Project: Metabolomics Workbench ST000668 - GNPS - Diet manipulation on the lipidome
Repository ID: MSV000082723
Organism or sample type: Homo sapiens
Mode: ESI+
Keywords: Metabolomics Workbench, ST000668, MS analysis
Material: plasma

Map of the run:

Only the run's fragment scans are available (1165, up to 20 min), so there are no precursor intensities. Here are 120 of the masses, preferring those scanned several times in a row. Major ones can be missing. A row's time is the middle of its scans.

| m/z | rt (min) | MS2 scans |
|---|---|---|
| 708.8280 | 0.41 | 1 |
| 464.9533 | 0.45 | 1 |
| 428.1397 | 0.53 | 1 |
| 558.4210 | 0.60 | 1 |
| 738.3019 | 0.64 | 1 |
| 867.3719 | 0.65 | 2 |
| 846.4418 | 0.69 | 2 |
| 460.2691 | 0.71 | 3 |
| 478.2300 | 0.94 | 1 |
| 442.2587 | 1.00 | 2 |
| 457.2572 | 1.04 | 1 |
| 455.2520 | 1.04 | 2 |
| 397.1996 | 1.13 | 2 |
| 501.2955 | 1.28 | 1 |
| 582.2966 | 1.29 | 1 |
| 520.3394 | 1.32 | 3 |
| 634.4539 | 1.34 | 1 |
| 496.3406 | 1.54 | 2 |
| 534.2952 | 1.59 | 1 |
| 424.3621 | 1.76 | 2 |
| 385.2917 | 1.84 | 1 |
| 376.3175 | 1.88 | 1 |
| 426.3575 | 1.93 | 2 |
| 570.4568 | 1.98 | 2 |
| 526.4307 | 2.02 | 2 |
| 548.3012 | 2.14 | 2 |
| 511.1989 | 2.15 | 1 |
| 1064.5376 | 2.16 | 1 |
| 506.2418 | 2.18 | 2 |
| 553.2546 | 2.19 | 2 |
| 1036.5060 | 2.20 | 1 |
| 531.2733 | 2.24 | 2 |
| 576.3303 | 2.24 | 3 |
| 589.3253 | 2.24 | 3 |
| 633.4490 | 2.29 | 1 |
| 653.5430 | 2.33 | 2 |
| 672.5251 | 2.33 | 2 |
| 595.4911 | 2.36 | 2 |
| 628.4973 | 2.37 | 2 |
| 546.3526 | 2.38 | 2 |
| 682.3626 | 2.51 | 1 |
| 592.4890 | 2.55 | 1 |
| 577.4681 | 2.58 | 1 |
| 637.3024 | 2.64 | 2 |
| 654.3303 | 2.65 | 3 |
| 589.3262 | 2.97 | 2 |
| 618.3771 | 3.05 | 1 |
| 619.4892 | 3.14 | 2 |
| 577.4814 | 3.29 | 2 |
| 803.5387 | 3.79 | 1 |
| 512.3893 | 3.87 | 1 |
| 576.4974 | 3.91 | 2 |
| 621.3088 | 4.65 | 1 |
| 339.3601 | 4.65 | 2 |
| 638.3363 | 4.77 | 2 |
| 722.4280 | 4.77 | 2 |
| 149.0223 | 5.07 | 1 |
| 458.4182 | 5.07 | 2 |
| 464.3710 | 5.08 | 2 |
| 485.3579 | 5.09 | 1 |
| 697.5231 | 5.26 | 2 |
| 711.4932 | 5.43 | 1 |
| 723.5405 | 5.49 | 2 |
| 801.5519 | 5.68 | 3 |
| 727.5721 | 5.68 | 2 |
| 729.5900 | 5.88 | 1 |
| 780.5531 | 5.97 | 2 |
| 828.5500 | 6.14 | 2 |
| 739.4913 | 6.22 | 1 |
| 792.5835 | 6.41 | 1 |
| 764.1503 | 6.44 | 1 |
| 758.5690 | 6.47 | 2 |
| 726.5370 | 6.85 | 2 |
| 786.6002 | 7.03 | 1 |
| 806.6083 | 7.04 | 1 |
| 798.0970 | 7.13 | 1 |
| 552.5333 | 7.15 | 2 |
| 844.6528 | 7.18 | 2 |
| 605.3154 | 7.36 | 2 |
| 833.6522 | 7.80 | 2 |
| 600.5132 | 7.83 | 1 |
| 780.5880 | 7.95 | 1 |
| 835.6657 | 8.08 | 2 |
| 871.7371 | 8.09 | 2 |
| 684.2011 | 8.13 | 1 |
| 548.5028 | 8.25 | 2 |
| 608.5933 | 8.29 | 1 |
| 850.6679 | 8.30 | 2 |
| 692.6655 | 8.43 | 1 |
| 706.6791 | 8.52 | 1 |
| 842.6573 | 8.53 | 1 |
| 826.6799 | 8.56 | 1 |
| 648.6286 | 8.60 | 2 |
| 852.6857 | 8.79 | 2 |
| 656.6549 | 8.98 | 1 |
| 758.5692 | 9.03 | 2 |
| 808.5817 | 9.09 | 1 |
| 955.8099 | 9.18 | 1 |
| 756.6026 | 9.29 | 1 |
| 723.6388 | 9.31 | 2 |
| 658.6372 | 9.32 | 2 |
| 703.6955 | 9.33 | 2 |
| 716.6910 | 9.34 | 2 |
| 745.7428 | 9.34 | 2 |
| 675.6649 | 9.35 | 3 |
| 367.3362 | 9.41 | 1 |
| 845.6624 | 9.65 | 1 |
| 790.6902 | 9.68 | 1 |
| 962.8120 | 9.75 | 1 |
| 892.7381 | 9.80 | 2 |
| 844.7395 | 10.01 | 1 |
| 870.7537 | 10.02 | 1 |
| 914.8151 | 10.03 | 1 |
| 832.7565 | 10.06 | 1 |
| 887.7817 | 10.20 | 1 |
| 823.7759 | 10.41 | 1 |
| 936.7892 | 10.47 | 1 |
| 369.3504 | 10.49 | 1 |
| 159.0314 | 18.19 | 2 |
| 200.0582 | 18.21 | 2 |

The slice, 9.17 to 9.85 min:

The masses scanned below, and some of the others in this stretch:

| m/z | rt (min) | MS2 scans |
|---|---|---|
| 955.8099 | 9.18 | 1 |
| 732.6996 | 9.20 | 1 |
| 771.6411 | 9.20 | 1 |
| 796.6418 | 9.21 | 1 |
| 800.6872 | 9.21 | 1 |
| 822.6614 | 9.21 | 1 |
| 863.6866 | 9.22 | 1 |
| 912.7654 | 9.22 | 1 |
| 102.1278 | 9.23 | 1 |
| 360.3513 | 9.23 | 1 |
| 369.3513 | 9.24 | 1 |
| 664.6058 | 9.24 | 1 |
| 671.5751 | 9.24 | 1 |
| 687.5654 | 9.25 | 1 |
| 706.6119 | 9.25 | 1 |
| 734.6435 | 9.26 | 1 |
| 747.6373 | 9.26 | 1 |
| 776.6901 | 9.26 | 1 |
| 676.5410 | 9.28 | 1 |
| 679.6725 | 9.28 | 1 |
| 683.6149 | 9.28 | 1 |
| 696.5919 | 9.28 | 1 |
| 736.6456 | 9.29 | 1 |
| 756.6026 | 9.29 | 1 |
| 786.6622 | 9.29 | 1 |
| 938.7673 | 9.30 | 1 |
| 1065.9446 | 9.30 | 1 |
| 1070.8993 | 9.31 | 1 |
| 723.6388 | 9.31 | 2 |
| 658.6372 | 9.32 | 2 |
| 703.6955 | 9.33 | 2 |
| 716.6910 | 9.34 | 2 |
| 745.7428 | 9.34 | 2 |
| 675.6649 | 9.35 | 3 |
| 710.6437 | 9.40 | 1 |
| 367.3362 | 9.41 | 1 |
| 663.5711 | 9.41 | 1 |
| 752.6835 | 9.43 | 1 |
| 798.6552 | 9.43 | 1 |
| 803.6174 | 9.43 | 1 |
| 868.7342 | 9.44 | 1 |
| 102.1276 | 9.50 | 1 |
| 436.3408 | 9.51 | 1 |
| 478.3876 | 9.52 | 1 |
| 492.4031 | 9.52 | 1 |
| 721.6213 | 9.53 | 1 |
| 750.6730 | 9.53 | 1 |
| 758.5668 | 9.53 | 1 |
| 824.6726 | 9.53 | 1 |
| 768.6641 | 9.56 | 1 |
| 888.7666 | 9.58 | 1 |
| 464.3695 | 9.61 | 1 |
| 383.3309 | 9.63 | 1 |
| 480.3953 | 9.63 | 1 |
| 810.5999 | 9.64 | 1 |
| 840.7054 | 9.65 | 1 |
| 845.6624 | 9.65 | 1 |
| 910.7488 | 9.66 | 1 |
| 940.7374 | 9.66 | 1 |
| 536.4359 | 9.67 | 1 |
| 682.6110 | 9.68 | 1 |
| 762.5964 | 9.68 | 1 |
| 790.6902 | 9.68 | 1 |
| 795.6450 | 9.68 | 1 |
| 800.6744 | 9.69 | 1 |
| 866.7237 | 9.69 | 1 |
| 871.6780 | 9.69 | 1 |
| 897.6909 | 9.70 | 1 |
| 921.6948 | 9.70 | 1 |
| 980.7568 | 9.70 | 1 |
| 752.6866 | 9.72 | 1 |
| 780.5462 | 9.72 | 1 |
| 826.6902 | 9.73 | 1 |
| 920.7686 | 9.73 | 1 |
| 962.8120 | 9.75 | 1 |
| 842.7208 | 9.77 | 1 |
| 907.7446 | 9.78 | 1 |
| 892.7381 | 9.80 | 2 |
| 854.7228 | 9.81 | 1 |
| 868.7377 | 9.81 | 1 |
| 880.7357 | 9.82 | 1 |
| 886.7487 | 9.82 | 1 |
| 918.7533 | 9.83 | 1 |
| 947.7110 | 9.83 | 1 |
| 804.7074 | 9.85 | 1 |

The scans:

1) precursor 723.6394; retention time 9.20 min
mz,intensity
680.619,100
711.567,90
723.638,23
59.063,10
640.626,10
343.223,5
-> Ion formula probably C47H83N2O3+. Another ion of the same compound would help confirm this.
Peak assignments:
- 680.619: C45H80N2O2+•
- 723.638: precursor

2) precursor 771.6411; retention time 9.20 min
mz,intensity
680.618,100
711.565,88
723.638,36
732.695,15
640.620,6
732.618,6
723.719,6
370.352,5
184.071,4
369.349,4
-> Ion formula probably C44H88N2O6P+. This scan alone may not settle the call.

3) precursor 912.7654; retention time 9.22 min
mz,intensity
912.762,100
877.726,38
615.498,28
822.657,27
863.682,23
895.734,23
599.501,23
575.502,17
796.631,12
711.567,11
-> Ion formula probably C57H102NO7+. This scan alone may not settle the call.
Peak assignments:
- 575.502: C37H67O4+
- 599.501: C39H67O4+
- 615.498: C39H67O5+
- 877.726: C57H97O6+ (loss of H2O + NH3)
- 895.734: C57H99O7+ (loss of NH3)
- 912.762: precursor

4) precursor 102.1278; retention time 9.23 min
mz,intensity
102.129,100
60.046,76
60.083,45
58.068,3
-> Ion formula probably C6H16N+. Much of the strong signal is not assigned to this ion.

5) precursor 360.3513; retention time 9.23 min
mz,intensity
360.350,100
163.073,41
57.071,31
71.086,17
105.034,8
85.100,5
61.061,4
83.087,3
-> By mass alone: 71.086 C5H11+, 57.071 C4H9+.

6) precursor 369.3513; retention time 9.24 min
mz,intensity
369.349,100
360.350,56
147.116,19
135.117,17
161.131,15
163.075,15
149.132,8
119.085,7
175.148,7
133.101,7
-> The ion is C27H45+. Possibly formed in the source.

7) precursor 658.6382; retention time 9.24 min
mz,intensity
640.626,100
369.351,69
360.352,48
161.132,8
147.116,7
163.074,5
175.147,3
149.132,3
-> Mass differences fit H2O to 640.626. By mass alone: 161.132 C12H17+, 147.116 C11H15+.

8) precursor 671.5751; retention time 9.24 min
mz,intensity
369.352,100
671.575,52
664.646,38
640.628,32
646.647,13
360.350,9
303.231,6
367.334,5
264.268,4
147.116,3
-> A weak lead: CE 20:5, C47H74O2, [M+H]+.
Peak assignments:
- 303.231: C20H31O2+
- 367.334: C27H43+
- 369.352: C27H45+
- 671.575: precursor

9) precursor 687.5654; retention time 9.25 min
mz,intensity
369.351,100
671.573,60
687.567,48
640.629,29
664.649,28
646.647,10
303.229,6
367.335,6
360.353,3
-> Ion formula probably C45H76NaO3+. Another ion of the same compound would help confirm this.

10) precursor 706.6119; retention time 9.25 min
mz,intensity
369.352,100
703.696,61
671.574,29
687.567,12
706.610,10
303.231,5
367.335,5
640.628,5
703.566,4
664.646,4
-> Lipid CE 20:4;O (C47H76O3, [M+NH4]+); chains and positions are not fixed.
Peak assignments:
- 303.231: C20H31O2+
- 367.335: C27H43+
- 369.352: C27H45+
- 671.574: C47H75O2+ (loss of H2O + NH3)
- 706.610: precursor

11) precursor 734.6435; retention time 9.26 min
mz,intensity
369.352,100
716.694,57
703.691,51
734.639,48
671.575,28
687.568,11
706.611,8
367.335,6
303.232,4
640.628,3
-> C49H84NO3+; most likely C49H80O3 as [M+NH4]+. No structure assigned. Likely class: Steroids and steroid derivatives.
Possible structures for C49H80O3 [M+NH4]+ (probability):
- CCCCCc1oc(C=CCCCCCCCCC(=O)OC2CCC3(C)C(=CCC4C3CCC3(C)C(C(C)CCCC(C)C)CCC43)C2)c(C)c1C, p=0.44
- none of these, p=0.56
Peak assignments:
- 367.335: C27H43+
- 369.352: C27H45+
- 671.575: C47H75O2+
- 706.611: C47H80NO3+ (loss of C2H4)
- 734.639: precursor

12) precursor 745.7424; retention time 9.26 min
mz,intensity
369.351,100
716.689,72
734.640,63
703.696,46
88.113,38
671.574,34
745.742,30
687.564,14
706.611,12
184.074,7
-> Mass differences fit C3H6 to 703.696. By mass alone: 88.113 C5H14N+.

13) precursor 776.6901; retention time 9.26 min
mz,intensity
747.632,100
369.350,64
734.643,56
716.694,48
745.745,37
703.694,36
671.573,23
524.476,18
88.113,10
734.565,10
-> Mass differences fit C3H6 to 734.643. By mass alone: 88.113 C5H14N+.

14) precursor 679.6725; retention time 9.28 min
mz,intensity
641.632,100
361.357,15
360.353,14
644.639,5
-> Likely inorganic or metal-containing ion.

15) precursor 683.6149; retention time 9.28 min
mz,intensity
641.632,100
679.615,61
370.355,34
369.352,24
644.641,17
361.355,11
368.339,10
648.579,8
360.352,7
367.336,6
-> Ion formula probably C45H80NO3+. What was isolated is the M+1 isotope of that ion.

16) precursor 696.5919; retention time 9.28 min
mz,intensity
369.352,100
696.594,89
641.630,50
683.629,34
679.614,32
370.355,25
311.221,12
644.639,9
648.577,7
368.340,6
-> Ion formula probably C45H78NO4+. This scan alone may not settle the call.

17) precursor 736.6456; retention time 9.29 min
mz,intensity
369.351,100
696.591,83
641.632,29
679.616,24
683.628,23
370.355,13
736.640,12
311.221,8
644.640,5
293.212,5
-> Ion formula probably C45H86NO6+.

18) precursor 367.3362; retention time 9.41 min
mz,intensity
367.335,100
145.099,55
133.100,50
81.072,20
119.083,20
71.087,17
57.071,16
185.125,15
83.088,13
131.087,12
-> The ion is C27H43+.

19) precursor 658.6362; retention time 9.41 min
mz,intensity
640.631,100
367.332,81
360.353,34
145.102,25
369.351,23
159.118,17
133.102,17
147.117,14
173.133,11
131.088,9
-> By mass alone: 173.133 C13H17+, 159.118 C12H15+, 147.117 C11H15+, 145.102 C11H13+, 133.102 C10H13+.

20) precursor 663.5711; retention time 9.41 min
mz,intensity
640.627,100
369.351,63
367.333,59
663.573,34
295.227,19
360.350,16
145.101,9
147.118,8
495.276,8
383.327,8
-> Ion formula probably C45H75O3+.
Peak assignments:
- 145.101: C11H13+
- 147.118: C11H15+
- 295.227: C18H31O3+
- 367.333: C27H43+
- 369.351: C27H45+
- 663.573: precursor

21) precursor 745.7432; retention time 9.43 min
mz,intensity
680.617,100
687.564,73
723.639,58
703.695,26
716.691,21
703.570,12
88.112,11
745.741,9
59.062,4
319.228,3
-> Mass differences fit C3H6 to 703.695. By mass alone: 88.112 C5H14N+.

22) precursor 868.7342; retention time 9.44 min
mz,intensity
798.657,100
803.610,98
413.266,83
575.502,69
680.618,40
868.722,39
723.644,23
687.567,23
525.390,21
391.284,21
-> Ion formula probably C55H98NO6+. Likely class: Glycerolipids.
Peak assignments:
- 391.284: C24H39O4+
- 413.266: C26H37O4+
- 525.390: C34H53O4+
- 575.502: C37H67O4+
- 680.618: C42H82NO5+ (loss of C13H16O)
- 723.644: C52H83O+
- 798.657: C50H88NO6+ (loss of C5H10)

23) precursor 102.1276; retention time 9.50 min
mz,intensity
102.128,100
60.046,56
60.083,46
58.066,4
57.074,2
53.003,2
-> Ion formula probably C6H16N+.

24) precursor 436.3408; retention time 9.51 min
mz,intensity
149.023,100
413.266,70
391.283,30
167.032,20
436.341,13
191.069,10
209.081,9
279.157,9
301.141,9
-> C26H46NO4+; most likely C26H42O4 as [M+NH4]+. No structure assigned. Likely class: Benzene and substituted derivatives. This scan alone may not settle the call.
Peak assignments:
- 149.023: C8H5O3+
- 191.069: C11H11O3+
- 209.081: C11H13O4+
- 391.283: C24H39O4+ (loss of C2H7N)
- 436.341: precursor

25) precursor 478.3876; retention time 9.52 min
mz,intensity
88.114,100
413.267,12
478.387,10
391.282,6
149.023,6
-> Ion formula probably C29H52NO4+. This scan alone may not settle the call. Much of the strong signal is not assigned to this ion.

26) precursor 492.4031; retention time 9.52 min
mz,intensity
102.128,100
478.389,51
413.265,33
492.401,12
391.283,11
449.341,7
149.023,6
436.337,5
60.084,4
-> Ion formula probably C30H54NO4+.
Peak assignments:
- 102.128: C6H16N+
- 149.023: C8H5O3+
- 391.283: C24H39O4+ (loss of C6H15N)
- 478.389: C29H52NO4+ (loss of CH2)
- 492.401: precursor

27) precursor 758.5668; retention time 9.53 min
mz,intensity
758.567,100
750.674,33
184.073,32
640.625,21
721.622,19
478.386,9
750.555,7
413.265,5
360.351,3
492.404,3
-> Level 3: PC 34:2 | C42H80NO8P | [M+H]+. Only the total of carbons and double bonds is known.
Peak assignments:
- 184.073: C5H15NO4P+
- 478.386: C29H52NO4+
- 492.404: C30H54NO4+
- 758.567: precursor

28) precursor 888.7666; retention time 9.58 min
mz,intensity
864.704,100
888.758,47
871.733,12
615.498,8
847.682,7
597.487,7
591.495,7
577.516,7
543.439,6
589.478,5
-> Ion formula probably C55H102NO7+. This scan alone may not settle the call. Much of the strong signal is not assigned to this ion.

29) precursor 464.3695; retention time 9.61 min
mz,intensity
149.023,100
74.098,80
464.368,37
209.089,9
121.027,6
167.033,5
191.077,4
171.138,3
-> Ion formula probably C28H50NO4+.
Peak assignments:
- 121.027: C7H5O2+
- 149.023: C8H5O3+
- 167.033: C8H7O4+
- 464.368: precursor

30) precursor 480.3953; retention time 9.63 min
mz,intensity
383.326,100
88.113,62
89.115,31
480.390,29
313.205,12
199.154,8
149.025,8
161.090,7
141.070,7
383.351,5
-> Ion formula probably C29H52NO4+. What was isolated is the M+2 isotope of that ion.

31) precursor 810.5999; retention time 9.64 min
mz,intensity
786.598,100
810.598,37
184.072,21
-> The ion is C46H85NO8P+.

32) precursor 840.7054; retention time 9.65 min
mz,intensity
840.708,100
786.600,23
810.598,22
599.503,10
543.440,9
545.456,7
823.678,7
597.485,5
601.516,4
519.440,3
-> Lipid: TG 50:6 (C53H90O6, [M+NH4]+). Sum composition; the individual chains are not resolved.
Peak assignments:
- 519.440: C33H59O4+
- 543.440: C35H59O4+
- 545.456: C35H61O4+
- 597.485: C39H65O4+
- 599.503: C39H67O4+
- 601.516: C39H69O4+
- 823.678: C53H91O6+ (loss of NH3)
- 840.708: precursor

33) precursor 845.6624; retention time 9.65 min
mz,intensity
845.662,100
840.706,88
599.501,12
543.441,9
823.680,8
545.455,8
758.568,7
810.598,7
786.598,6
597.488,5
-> Appears at about the same time as scan 32, and the two masses fit one molecule, C53H90O6, as [M+NH4]+ there and [M+Na]+ here. The ion is then C53H90NaO6+.

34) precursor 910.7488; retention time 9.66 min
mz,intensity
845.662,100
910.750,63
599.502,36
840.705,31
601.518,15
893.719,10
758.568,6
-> Ion formula probably C57H100NO7+. This scan alone may not settle the call.

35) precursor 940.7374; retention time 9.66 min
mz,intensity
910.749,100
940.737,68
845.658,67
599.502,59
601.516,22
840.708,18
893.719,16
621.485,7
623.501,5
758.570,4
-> Ion formula probably C61H98NO6+. This scan alone may not settle the call.

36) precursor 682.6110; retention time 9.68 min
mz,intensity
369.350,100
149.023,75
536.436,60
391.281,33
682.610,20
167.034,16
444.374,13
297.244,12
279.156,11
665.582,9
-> Probably CE 18:2;O, C45H76O3, as [M+NH4]+.
Peak assignments:
- 149.023: C8H5O3+
- 297.244: C18H33O3+
- 369.350: C27H45+
- 665.582: C45H77O3+ (loss of NH3)
- 682.610: precursor

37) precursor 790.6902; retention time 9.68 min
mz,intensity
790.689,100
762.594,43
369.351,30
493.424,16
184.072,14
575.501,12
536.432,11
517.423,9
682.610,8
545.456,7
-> Formula only (level 4): ion C49H92NO6+; adduct uncertain.
Peak assignments:
- 369.351: C27H45+
- 493.424: C31H57O4+
- 517.423: C33H57O4+
- 536.432: C32H58NO5+
- 545.456: C35H61O4+
- 575.501: C37H67O4+
- 790.689: precursor

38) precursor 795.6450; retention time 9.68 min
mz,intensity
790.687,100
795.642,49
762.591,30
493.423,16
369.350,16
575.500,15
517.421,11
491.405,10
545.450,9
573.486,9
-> Ion formula probably C49H88NaO6+. Much of the strong signal is not assigned to this ion.

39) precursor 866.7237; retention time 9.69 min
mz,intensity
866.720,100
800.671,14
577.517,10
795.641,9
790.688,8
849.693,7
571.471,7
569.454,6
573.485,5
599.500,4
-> The ion is C55H96NO6+. Likely class: Glycerolipids.
Peak assignments:
- 569.454: C37H61O4+
- 571.471: C37H63O4+
- 573.485: C37H65O4+
- 577.517: C37H69O4+
- 599.500: C39H67O4+
- 790.688: C49H92NO6+ (loss of C6H4)
- 795.641: C50H85NO6+•
- 800.671: C50H90NO6+ (loss of C5H6)
- 849.693: C55H93O6+ (loss of NH3)
- 866.720: precursor

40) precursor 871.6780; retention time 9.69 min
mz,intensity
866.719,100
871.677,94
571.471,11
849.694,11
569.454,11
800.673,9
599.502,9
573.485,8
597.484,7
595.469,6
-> Ion formula probably C55H92NaO6+.

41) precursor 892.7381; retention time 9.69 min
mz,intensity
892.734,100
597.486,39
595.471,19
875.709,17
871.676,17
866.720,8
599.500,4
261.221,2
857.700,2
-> The ion is C57H98NO6+. Likely class: Glycerolipids.
Peak assignments:
- 261.221: C18H29O+
- 595.471: C39H63O4+
- 597.486: C39H65O4+
- 599.500: C39H67O4+
- 857.700: C57H93O5+ (loss of H2O + NH3)
- 866.720: C55H96NO6+ (loss of C2H2)
- 875.709: C57H95O6+ (loss of NH3)
- 892.734: precursor

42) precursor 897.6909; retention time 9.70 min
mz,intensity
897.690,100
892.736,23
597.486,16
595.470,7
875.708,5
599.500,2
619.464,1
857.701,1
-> The ion is C57H94NaO6+.

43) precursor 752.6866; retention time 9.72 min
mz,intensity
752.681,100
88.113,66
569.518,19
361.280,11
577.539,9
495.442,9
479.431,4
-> By mass alone: 88.113 C5H14N+. Candidate ion formulas, none certain: C50H90NO3+, score 0.17.

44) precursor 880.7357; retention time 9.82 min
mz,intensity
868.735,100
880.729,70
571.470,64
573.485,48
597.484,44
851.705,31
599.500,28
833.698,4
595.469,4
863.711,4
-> Level 4: C56H98NO6+.
Peak assignments:
- 571.470: C37H63O4+
- 573.485: C37H65O4+
- 595.469: C39H63O4+
- 597.484: C39H65O4+
- 599.500: C39H67O4+
- 833.698: C55H93O5+ (loss of CH5NO)
- 880.729: precursor

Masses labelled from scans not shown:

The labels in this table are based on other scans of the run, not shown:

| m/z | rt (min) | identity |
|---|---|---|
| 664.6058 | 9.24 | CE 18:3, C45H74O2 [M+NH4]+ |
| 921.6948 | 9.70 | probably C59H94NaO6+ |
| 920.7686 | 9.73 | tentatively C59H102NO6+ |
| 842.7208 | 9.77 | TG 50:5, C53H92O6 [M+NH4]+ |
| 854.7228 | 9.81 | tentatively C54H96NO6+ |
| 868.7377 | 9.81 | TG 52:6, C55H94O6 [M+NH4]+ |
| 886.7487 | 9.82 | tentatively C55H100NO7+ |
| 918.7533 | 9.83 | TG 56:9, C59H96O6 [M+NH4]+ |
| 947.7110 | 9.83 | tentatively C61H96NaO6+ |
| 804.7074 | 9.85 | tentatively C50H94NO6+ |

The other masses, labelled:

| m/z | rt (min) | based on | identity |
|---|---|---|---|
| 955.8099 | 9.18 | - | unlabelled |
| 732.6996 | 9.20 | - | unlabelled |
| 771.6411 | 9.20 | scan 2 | tentatively C44H88N2O6P+ |
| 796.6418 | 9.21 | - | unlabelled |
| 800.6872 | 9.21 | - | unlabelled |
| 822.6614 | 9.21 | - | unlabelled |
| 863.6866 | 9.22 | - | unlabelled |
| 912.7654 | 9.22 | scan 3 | tentatively C57H102NO7+ |
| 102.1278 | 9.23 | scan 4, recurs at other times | tentatively C6H16N+ (the spectrum may be mixed) (perhaps background, or a peak's tail) |
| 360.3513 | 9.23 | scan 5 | unlabelled |
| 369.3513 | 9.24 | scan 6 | probably C27H45+ |
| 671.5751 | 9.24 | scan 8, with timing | tentatively CE 20:5, C47H74O2 [M+H]+, though it may just be [M+H-H2O]+ of the molecule that gives 706.6119 (CE 20:4;O) |
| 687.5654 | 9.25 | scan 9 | tentatively C45H76NaO3+ |
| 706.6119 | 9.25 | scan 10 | CE 20:4;O, C47H76O3 [M+NH4]+ |
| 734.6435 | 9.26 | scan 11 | probably C49H80O3 [M+NH4]+ |
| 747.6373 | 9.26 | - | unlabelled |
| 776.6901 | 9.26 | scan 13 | unlabelled |
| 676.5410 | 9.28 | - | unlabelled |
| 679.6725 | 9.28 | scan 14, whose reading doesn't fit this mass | unlabelled |
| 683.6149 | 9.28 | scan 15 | perhaps an isotope peak of C45H80NO3+ |
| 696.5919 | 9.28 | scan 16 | tentatively C45H78NO4+ |
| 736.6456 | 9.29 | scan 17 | tentatively C45H86NO6+ |
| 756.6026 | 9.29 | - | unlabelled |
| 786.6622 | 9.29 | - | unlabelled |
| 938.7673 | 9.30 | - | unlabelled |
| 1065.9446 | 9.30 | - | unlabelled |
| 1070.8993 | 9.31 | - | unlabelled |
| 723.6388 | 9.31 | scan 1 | tentatively C47H83N2O3+ |
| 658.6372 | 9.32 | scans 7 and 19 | unlabelled |
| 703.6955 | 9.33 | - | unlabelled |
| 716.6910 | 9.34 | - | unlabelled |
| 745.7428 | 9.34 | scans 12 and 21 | unlabelled |
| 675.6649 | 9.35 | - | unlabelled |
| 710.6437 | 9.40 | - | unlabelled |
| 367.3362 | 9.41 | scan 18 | probably C27H43+ |
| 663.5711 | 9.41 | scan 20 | tentatively C45H75O3+ |
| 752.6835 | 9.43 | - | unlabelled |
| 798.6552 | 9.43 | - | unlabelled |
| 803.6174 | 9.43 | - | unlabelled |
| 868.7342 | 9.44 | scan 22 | tentatively C55H98NO6+ |
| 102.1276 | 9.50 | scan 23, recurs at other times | tentatively C6H16N+ (perhaps background, or a peak's tail) |
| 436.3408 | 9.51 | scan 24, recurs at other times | probably C26H42O4 [M+NH4]+ (perhaps background, or a peak's tail) |
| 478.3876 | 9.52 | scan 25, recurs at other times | tentatively C29H52NO4+ (the spectrum may be mixed) (perhaps background, or a peak's tail) |
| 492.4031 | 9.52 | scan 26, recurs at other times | tentatively C30H54NO4+ (perhaps background, or a peak's tail) |
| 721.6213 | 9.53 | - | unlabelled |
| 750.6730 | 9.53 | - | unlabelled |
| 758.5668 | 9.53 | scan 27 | PC 34:2, C42H80NO8P [M+H]+ |
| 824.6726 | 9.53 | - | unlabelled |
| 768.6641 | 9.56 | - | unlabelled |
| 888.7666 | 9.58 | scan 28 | tentatively C55H102NO7+ (the spectrum may be mixed) |
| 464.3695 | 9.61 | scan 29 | tentatively C28H50NO4+ |
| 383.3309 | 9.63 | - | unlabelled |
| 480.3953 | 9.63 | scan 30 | perhaps an isotope peak of C29H52NO4+ |
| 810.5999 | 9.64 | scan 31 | probably C46H85NO8P+ |
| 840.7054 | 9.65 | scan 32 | TG 50:6, C53H90O6 [M+NH4]+ |
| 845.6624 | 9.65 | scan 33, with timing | probably [M+Na]+ of the molecule that gives 840.7054 (TG 50:6) |
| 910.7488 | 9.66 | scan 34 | tentatively C57H100NO7+ |
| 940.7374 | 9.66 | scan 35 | tentatively C61H98NO6+ |
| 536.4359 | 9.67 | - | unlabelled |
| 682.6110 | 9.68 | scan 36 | likely CE 18:2;O, C45H76O3 [M+NH4]+ |
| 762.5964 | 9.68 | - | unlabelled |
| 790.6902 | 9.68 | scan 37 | C49H92NO6+ |
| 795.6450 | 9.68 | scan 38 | tentatively C49H88NaO6+ (the spectrum may be mixed) |
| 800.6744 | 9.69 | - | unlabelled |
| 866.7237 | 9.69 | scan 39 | C55H96NO6+ |
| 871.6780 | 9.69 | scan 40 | tentatively C55H92NaO6+ |
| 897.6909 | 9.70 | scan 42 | probably C57H94NaO6+ |
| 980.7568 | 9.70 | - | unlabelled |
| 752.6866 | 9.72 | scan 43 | unlabelled |
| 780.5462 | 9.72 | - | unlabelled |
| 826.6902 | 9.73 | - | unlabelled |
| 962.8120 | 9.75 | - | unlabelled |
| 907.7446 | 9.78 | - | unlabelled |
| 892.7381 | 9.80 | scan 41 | C57H98NO6+ |
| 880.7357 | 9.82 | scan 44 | C56H98NO6+ |

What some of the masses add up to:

- At 9.65 min, 2 masses probably come from one molecule, TG 50:6 (C53H90O6): 840.7054 [M+NH4]+ and 845.6624 [M+Na]+.